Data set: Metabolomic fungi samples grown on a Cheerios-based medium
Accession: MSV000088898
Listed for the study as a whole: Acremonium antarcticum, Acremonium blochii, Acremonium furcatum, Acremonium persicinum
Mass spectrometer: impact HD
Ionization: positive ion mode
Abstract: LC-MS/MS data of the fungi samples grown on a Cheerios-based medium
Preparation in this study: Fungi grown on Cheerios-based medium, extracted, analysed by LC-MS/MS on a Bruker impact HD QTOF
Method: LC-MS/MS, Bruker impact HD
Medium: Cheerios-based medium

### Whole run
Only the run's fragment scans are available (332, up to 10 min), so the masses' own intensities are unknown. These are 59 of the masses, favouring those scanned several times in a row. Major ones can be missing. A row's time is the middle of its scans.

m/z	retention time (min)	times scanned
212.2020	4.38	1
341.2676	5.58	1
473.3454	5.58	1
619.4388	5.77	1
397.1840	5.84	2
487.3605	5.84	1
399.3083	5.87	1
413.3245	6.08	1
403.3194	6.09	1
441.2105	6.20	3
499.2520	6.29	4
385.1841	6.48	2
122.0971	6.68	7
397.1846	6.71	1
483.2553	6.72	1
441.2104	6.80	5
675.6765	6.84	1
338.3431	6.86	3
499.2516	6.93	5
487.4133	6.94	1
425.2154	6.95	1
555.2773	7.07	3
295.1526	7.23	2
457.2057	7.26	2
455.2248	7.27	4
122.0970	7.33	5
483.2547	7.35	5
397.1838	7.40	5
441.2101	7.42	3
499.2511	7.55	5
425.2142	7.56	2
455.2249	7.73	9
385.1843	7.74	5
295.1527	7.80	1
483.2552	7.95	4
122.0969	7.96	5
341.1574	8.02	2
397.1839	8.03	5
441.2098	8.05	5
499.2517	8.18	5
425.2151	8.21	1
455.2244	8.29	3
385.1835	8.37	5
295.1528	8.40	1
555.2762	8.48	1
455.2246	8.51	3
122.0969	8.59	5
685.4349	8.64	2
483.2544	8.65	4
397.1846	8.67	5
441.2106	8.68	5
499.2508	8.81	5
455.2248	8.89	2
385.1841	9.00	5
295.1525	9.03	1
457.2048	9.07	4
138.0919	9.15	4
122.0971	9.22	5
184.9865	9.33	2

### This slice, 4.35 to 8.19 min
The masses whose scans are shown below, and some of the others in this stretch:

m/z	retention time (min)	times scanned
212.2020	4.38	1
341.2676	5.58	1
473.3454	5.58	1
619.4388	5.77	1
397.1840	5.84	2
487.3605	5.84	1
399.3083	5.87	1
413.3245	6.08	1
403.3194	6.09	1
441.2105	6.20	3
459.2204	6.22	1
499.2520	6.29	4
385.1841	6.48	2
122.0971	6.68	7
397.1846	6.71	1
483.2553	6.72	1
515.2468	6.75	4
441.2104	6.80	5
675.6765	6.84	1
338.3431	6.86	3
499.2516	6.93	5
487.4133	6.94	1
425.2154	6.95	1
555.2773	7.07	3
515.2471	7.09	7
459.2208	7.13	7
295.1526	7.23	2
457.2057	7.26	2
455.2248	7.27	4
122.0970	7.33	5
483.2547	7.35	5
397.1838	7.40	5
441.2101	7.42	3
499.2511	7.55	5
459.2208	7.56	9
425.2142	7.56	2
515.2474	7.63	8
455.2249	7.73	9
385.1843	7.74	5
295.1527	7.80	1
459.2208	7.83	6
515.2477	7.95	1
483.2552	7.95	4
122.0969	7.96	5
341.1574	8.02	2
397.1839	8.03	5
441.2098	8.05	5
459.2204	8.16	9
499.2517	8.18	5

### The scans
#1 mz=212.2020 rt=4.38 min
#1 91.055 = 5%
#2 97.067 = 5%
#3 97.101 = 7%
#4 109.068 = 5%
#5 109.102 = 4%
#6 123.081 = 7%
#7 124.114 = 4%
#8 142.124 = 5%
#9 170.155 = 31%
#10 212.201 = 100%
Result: C13H26NO+; most likely C13H25NO as [M+H]+. No structure assigned. Confidence 0.81.
Fragment ions: m/z 91.055 C7H7+; m/z 97.101 C7H13+ (loss of C6H13NO); m/z 109.102 C8H13+ (loss of C5H13NO); m/z 170.155 C10H20NO+ (loss of C3H6); m/z 212.201 C13H26NO+ precursor
Structure candidates for C13H25NO [M+H]+, most likely first: N-Ethyl-4-menthane-3-carboxamide, CCNC(=O)C1CC(C)CCC1C(C)C: 0.19; not listed: 0.81

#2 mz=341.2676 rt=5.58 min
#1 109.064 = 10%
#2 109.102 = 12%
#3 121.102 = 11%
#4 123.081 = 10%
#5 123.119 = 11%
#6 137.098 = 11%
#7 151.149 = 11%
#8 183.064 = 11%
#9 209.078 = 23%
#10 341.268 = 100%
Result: Tentative composition C20H37O4+.

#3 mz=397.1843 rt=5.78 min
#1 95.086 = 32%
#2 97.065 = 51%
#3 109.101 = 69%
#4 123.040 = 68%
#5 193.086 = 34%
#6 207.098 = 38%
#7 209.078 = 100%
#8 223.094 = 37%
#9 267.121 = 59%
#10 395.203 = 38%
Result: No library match. Candidate ion formulas, none certain: C18H30NaO8+ 0.12. Low-mass fragments fit 109.101 C8H13+, 97.065 C6H9O+, 95.086 C7H11+.

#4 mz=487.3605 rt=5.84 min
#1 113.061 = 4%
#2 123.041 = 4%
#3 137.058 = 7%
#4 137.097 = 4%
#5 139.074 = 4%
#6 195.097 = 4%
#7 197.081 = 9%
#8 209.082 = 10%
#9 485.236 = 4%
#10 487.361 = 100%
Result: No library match. No formula scored well. Low-mass fragments fit 137.097 C9H13O+, 113.061 C6H9O2+.

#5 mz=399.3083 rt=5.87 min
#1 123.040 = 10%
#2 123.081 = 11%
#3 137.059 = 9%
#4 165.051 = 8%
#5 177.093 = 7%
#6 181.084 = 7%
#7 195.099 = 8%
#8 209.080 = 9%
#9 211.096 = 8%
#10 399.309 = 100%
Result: Tentative composition C21H44NaO5+. Another ion of the same compound would help confirm this.

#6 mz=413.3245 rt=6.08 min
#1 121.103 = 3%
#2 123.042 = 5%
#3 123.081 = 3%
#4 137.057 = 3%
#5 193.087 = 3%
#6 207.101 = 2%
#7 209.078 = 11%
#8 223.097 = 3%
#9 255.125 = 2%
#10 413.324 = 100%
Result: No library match. No formula scored well.

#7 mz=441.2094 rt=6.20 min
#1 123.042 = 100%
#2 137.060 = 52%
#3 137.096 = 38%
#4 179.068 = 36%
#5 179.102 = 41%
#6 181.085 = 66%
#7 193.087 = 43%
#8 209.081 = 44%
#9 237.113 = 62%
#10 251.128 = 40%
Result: C20H34NaO9+; most likely C20H34O9 as [M+Na]+. No structure assigned. This scan alone may not settle the call. Confidence 0.81.
Fragment ions: m/z 137.096 C9H13O+; m/z 193.087 C11H13O3+; m/z 251.128 C14H19O4+

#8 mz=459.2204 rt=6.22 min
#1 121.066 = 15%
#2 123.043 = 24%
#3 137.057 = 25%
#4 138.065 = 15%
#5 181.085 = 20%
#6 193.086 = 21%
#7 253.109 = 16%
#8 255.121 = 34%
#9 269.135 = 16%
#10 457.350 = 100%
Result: Probably not a sample metabolite as such: magnesium adduct ion, MgC16H38N3O8Cl+. Confidence 0.85.

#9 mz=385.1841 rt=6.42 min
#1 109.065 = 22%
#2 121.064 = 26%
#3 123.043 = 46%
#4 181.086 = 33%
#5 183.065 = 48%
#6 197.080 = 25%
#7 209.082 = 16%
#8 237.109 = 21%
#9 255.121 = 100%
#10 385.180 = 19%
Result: Tentative composition C19H29O8+. This scan alone may not settle the call. Confidence 0.74.
Fragment ions: m/z 109.065 C7H9O+; m/z 385.180 C19H29O8+ precursor

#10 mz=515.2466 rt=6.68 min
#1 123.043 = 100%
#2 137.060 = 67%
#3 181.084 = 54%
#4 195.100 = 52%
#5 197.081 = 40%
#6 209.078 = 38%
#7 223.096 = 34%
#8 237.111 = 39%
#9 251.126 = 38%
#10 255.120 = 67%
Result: Tentative composition C21H35N6O9+. This spectrum alone may not be enough to confirm it. Confidence 0.73.

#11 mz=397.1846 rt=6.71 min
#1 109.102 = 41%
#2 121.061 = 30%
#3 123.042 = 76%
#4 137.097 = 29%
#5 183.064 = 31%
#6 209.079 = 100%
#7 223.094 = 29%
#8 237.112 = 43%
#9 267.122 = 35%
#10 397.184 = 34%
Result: Tentative composition C20H29O8+. Confidence 0.57.
Fragment ions: m/z 137.097 C9H13O+; m/z 397.184 C20H29O8+ precursor
Structure candidates for C20H28O8 [M+H]+, most likely first: COC(=O)C=CC(=O)OC1OC2OC3(C)CCC4C(C)CCC(C1C)C24OO3: 0.31; not listed: 0.69

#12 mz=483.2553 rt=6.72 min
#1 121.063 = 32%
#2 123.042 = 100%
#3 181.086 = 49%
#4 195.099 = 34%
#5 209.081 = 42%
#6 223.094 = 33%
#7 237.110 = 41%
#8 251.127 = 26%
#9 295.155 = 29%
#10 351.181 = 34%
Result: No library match. Candidate ion formulas, none certain: C23H40NaO9+ 0.09.

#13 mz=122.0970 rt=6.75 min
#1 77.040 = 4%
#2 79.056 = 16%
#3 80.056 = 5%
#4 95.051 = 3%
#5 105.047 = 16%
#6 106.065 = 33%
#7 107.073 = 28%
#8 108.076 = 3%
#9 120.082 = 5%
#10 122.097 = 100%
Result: C8H12N+; most likely C8H11N as [M+H]+. No structure assigned. This scan alone may not settle the call. Confidence 0.82.
Fragment ions: m/z 106.065 C7H8N+ (loss of CH4); m/z 122.097 C8H12N+ precursor
Structure candidates for C8H11N [M+H]+, most likely first: 2,4,6-Trimethylpyridine, Cc1cc(C)nc(C)c1: 0.17; 3,5-Xylidine, Cc1cc(C)cc(N)c1: 0.03; 2,3-Xylidine, Cc1cccc(N)c1C: 0.03; 2,4-Dimethylaniline, Cc1ccc(N)c(C)c1: 0.03; not listed: 0.74

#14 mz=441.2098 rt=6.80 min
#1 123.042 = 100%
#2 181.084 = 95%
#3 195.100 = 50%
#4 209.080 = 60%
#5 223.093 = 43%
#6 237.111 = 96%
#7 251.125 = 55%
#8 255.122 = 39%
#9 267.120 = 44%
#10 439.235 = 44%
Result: C20H34NaO9+; most likely C20H34O9 as [M+Na]+. No structure assigned. This scan alone may not settle the call. Confidence 0.76.
Fragment ions: m/z 223.093 C10H16NaO4+; m/z 251.125 C12H20NaO4+ (loss of C8H14O5)

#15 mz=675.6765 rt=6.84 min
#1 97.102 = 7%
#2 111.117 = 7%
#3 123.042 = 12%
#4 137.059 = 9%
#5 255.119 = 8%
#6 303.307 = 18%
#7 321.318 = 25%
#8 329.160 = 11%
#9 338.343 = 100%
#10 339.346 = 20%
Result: Ion formula C44H87N2O2+; adduct and structure open. This scan alone may not settle the call. Confidence 0.95.
Fragment ions: m/z 97.102 C7H13+; m/z 111.117 C8H15+; m/z 338.343 C22H44NO+

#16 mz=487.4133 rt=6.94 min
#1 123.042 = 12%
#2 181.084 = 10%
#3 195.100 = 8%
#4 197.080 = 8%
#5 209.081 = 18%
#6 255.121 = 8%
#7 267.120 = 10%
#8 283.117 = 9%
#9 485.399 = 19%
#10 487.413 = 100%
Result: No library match. No formula scored well.

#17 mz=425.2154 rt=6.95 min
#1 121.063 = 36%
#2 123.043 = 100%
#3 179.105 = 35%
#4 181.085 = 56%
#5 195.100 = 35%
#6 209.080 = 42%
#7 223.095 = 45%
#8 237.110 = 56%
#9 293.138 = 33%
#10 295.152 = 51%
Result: C20H34NaO8+; most likely C20H34O8 as [M+Na]+. No structure assigned. Confidence 0.89.
Fragment ions: m/z 179.105 C9H16NaO2+

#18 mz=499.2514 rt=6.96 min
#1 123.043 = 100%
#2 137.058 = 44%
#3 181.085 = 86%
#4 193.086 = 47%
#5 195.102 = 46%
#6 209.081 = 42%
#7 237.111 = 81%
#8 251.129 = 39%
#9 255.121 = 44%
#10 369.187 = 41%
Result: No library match. Candidate ion formulas, none certain: C23H40NaO10+ 0.11.

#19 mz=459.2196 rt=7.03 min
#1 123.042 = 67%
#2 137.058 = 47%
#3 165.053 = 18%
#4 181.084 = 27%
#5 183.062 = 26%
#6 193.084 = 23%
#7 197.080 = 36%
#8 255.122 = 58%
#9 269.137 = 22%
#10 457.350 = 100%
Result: Probably not a sample metabolite as such: magnesium adduct ion, MgC16H38N3O8Cl+. Confidence 0.85.

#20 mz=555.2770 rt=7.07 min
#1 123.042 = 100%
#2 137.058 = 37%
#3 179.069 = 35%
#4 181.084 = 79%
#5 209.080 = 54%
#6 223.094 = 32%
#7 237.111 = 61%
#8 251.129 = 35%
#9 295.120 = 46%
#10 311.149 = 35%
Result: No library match. Candidate ion formulas, none certain: C26H44NaO11+ 0.11.

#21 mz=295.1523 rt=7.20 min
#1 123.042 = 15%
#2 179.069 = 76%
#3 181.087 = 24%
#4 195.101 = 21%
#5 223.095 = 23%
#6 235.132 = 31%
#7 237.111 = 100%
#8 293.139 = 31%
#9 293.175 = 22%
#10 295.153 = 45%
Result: Tentative composition C14H24NaO5+.

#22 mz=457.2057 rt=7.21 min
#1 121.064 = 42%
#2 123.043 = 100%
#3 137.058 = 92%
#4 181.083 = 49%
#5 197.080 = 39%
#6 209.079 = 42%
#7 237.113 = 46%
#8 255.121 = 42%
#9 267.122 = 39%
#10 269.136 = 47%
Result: C20H34NaO10+; most likely C20H34O10 as [M+Na]+. No structure assigned. Confidence 0.83.

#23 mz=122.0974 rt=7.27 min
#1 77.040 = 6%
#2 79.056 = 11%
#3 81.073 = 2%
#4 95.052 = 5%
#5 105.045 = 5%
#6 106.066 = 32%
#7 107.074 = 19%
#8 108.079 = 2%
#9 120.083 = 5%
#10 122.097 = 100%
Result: C8H12N+; most likely C8H11N as [M+H]+. No structure assigned. This scan alone may not settle the call. Confidence 0.78.
Fragment ions: m/z 106.066 C7H8N+ (loss of CH4); m/z 122.097 C8H12N+ precursor
Structure candidates for C8H11N [M+H]+, most likely first: 2,4,6-Trimethylpyridine, Cc1cc(C)nc(C)c1: 0.20; 2,4-Dimethylaniline, Cc1ccc(N)c(C)c1: 0.06; N,N-Dimethylaniline, CN(C)c1ccccc1: 0.03; not listed: 0.71

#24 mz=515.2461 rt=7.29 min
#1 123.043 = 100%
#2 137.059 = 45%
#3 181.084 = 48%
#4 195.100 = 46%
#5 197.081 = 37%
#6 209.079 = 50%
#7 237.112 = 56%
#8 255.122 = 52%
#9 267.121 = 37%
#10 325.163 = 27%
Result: Tentative composition C21H35N6O9+. This spectrum alone may not be enough to confirm it. Confidence 0.60.

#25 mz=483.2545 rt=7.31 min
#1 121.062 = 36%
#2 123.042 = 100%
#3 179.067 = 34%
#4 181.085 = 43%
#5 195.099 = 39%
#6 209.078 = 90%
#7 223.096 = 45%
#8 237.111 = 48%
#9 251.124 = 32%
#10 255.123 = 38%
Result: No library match. Candidate ion formulas, none certain: C23H40NaO9+ 0.09.

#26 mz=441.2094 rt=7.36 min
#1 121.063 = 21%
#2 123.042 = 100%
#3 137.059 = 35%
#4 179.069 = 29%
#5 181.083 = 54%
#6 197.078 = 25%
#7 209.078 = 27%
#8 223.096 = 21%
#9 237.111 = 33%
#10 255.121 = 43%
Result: C20H34NaO9+; most likely C20H34O9 as [M+Na]+. No structure assigned. This scan alone may not settle the call. Confidence 0.78.
Fragment ions: m/z 223.096 C12H15O4+

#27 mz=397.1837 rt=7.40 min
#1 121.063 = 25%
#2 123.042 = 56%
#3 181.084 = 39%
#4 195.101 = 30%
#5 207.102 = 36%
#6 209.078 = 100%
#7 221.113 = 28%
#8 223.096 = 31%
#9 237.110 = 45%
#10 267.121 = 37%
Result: C18H30NaO8+; most likely C18H30O8 as [M+Na]+. No structure assigned. This scan alone may not settle the call. Confidence 0.84.
Fragment ions: m/z 207.102 C12H15O3+; m/z 221.113 C11H18NaO3+ (loss of C7H12O5); m/z 223.096 C12H15O4+

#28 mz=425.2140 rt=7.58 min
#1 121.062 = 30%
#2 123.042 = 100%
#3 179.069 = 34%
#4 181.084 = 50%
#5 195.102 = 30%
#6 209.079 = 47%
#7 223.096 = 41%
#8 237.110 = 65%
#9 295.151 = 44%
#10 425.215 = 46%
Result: C20H34NaO8+; most likely C20H34O8 as [M+Na]+. No structure assigned. Confidence 0.89.
Fragment ions: m/z 223.096 C12H15O4+; m/z 425.215 C20H34NaO8+ precursor

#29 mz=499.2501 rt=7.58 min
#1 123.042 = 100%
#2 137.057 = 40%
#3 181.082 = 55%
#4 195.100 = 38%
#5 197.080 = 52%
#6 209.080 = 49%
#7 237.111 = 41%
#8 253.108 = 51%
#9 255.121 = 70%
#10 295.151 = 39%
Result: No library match. Candidate ion formulas, none certain: C23H40NaO10+ 0.10.

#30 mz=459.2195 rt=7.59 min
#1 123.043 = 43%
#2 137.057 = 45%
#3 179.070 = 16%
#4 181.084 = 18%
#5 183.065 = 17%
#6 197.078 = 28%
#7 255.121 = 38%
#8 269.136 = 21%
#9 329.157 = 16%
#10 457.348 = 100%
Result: Probably not a sample metabolite as such: magnesium adduct ion, MgC16H38N3O8Cl+. Confidence 0.85.

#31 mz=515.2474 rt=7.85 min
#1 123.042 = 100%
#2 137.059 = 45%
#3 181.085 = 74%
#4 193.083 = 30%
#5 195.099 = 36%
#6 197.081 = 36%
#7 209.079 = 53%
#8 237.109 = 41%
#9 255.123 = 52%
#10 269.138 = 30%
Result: Tentative composition C23H40NaO11+. This scan alone may not settle the call. Confidence 0.65.
Fragment ions: m/z 193.083 C9H14NaO3+; m/z 269.138 C14H21O5+

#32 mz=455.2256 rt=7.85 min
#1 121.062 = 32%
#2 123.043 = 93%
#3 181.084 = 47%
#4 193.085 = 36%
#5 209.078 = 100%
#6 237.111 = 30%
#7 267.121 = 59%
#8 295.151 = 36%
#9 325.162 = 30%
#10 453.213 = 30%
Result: C21H36NaO9+; most likely C21H36O9 as [M+Na]+. No structure assigned. This scan alone may not settle the call. Confidence 0.73.
Fragment ions: m/z 193.085 C11H13O3+

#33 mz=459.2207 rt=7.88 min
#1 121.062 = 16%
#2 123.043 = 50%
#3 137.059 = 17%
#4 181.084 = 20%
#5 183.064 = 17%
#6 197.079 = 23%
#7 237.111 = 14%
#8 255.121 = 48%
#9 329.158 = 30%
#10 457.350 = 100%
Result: Tentative composition C20H36NaO10+. Confidence 0.54.

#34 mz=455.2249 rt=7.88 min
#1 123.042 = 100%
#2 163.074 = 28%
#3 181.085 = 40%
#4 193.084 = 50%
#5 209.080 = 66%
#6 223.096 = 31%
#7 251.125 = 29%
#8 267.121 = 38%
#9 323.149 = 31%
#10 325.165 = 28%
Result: C21H36NaO9+; most likely C21H36O9 as [M+Na]+. No structure assigned. This scan alone may not settle the call. Confidence 0.72.
Fragment ions: m/z 163.074 C10H11O2+; m/z 193.084 C9H14NaO3+; m/z 223.096 C12H15O4+; m/z 325.165 C17H25O6+

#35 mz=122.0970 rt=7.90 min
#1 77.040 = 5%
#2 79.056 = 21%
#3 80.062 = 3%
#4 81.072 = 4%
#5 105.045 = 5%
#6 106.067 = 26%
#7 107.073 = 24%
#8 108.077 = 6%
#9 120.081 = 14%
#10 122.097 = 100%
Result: Tentative composition C8H12N+. This scan alone may not settle the call.

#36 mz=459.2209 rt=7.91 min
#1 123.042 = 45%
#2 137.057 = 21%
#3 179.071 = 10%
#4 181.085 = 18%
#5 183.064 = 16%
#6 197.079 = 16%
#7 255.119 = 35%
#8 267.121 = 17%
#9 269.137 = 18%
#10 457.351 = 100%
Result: Probably not a sample metabolite as such: magnesium adduct ion, MgC16H38N3O8Cl+. Confidence 0.85.

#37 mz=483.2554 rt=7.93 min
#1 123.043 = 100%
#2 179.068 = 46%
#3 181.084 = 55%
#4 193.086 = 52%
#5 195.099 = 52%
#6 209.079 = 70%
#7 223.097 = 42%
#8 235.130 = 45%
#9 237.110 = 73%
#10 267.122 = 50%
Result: Tentative composition C23H40NaO9+. This scan alone may not settle the call. Confidence 0.56.
Fragment ions: m/z 193.086 C11H13O3+; m/z 223.097 C12H15O4+

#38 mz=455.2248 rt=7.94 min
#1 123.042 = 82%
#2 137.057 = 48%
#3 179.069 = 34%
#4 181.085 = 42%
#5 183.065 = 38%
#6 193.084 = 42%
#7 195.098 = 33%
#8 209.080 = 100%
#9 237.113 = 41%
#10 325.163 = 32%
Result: C21H36NaO9+; most likely C21H36O9 as [M+Na]+. No structure assigned. This scan alone may not settle the call. Confidence 0.75.
Fragment ions: m/z 193.084 C9H14NaO3+

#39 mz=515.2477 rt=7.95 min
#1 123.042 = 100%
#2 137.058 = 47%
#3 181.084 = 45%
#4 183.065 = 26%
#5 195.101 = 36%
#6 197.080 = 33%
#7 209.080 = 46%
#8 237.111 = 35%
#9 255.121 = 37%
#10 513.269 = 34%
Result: Tentative composition C23H40NaO11+. This scan alone may not settle the call. Confidence 0.74.

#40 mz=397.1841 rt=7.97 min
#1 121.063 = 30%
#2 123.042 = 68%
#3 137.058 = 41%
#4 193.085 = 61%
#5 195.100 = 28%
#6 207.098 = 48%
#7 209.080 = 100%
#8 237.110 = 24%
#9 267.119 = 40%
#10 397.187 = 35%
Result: C18H30NaO8+; most likely C18H30O8 as [M+Na]+. No structure assigned. This scan alone may not settle the call. Confidence 0.84.
Fragment ions: m/z 193.085 C11H13O3+; m/z 207.098 C10H16NaO3+ (loss of C8H14O5); m/z 397.187 C18H30NaO8+ precursor

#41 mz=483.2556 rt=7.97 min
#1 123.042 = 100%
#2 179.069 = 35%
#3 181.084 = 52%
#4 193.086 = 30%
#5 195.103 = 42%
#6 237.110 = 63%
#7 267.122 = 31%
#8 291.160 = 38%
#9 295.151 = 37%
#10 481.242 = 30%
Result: Tentative composition C23H40NaO9+. This scan alone may not settle the call. Confidence 0.62.
Fragment ions: m/z 193.086 C11H13O3+

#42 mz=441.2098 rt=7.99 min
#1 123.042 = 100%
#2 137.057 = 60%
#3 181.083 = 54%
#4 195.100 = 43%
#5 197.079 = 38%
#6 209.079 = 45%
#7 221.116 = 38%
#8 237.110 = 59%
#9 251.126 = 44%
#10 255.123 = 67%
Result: C20H34NaO9+; most likely C20H34O9 as [M+Na]+. No structure assigned. This scan alone may not settle the call. Confidence 0.78.

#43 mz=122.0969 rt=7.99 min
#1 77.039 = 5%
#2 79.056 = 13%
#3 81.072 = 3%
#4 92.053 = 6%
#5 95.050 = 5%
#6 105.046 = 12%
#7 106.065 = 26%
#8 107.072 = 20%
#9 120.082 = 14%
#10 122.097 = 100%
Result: Tentative composition C8H12N+. This scan alone may not settle the call.

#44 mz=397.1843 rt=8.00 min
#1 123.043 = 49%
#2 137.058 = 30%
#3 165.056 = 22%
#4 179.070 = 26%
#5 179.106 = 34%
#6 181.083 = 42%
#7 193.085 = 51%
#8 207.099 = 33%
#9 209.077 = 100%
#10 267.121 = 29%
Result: Tentative composition C20H29O8+. This scan alone may not settle the call.

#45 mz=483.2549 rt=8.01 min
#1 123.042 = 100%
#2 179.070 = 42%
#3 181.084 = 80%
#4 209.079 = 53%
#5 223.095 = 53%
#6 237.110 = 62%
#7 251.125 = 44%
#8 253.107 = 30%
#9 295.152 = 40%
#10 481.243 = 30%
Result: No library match. No formula scored well.

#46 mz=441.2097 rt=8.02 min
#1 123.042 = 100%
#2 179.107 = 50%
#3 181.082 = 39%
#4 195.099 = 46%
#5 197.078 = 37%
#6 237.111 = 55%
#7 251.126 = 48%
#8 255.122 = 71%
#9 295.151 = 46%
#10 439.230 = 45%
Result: C20H34NaO9+; most likely C20H34O9 as [M+Na]+. No structure assigned. This scan alone may not settle the call. Confidence 0.71.
Fragment ions: m/z 179.107 C11H15O2+; m/z 295.151 C14H24NaO5+ (loss of C6H10O4)

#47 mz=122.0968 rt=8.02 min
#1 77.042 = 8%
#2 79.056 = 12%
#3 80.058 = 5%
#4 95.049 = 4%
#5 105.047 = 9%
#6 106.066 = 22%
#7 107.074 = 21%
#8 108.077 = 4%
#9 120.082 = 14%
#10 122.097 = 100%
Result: Ion formula C8H12N+; adduct and structure open. This scan alone may not settle the call.

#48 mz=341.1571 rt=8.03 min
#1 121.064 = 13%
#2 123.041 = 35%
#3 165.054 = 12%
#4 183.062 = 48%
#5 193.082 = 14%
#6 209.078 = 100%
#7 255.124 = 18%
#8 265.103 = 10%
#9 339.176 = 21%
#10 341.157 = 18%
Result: Tentative composition C15H26NaO7+. This spectrum alone may not be enough to confirm it. Confidence 0.68.
Fragment ions: m/z 193.082 C9H14NaO3+ (loss of C6H12O4); m/z 265.103 C12H18NaO5+ (loss of C3H8O2); m/z 341.157 C15H26NaO7+ precursor

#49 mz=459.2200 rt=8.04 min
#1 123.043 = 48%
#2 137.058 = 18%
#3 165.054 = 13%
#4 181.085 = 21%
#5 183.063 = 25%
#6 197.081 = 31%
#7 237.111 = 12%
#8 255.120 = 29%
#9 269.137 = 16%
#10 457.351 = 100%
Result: Probably not a sample metabolite as such: magnesium adduct ion, MgC16H38N3O8Cl+. Confidence 0.85.

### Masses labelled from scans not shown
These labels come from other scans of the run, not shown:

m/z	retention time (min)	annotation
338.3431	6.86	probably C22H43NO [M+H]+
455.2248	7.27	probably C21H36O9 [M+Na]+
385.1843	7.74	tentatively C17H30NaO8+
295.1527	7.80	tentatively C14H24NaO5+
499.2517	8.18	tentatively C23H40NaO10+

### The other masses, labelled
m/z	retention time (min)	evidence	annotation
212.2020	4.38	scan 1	probably C13H25NO [M+H]+
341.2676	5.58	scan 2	tentatively C20H37O4+
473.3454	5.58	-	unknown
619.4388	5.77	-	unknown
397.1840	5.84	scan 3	unknown
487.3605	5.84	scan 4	unknown
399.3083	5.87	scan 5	tentatively C21H44NaO5+
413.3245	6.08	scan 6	unknown
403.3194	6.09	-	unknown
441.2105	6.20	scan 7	probably C20H34O9 [M+Na]+
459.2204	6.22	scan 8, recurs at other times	probably a magnesium adduct ion (perhaps background, or a peak's tail)
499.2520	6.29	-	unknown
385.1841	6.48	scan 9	tentatively C19H29O8+
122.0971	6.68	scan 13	probably C8H11N [M+H]+
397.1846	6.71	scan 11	tentatively C20H29O8+
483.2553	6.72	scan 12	unknown
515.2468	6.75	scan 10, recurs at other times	tentatively C21H35N6O9+ (perhaps background, or a peak's tail)
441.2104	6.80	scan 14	probably C20H34O9 [M+Na]+
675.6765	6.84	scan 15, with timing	probably [2M+H]+ of the molecule that gives 338.3431 (C22H43NO)
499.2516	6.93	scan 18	unknown
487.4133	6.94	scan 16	unknown
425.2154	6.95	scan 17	probably C20H34O8 [M+Na]+
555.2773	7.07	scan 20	unknown
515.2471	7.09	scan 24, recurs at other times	tentatively C21H35N6O9+ (perhaps background, or a peak's tail)
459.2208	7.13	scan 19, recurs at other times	probably a magnesium adduct ion (perhaps background, or a peak's tail)
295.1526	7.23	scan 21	tentatively C14H24NaO5+
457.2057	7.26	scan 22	probably C20H34O10 [M+Na]+
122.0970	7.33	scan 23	probably C8H11N [M+H]+
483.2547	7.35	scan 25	unknown
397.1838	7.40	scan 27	probably C18H30O8 [M+Na]+
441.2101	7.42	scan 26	probably C20H34O9 [M+Na]+
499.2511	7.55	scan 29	unknown
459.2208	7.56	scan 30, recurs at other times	probably a magnesium adduct ion (perhaps background, or a peak's tail)
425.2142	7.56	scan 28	probably C20H34O8 [M+Na]+
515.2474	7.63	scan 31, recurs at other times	tentatively C23H40NaO11+ (perhaps background, or a peak's tail)
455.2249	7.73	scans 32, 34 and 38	probably C21H36O9 [M+Na]+
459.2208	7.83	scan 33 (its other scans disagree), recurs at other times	tentatively C20H36NaO10+ (perhaps background, or a peak's tail)
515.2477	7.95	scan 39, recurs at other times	tentatively C23H40NaO11+ (perhaps background, or a peak's tail)
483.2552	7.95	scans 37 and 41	tentatively C23H40NaO9+
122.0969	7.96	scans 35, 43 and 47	tentatively C8H12N+
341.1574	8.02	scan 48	tentatively C15H26NaO7+
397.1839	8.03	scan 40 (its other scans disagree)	probably C18H30O8 [M+Na]+
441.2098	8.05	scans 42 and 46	probably C20H34O9 [M+Na]+
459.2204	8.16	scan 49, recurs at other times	probably a magnesium adduct ion (perhaps background, or a peak's tail)

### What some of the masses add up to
- At 6.86 min, 2 masses probably come from one molecule, C22H43NO: 338.3431 [M+H]+ and 675.6765 [2M+H]+.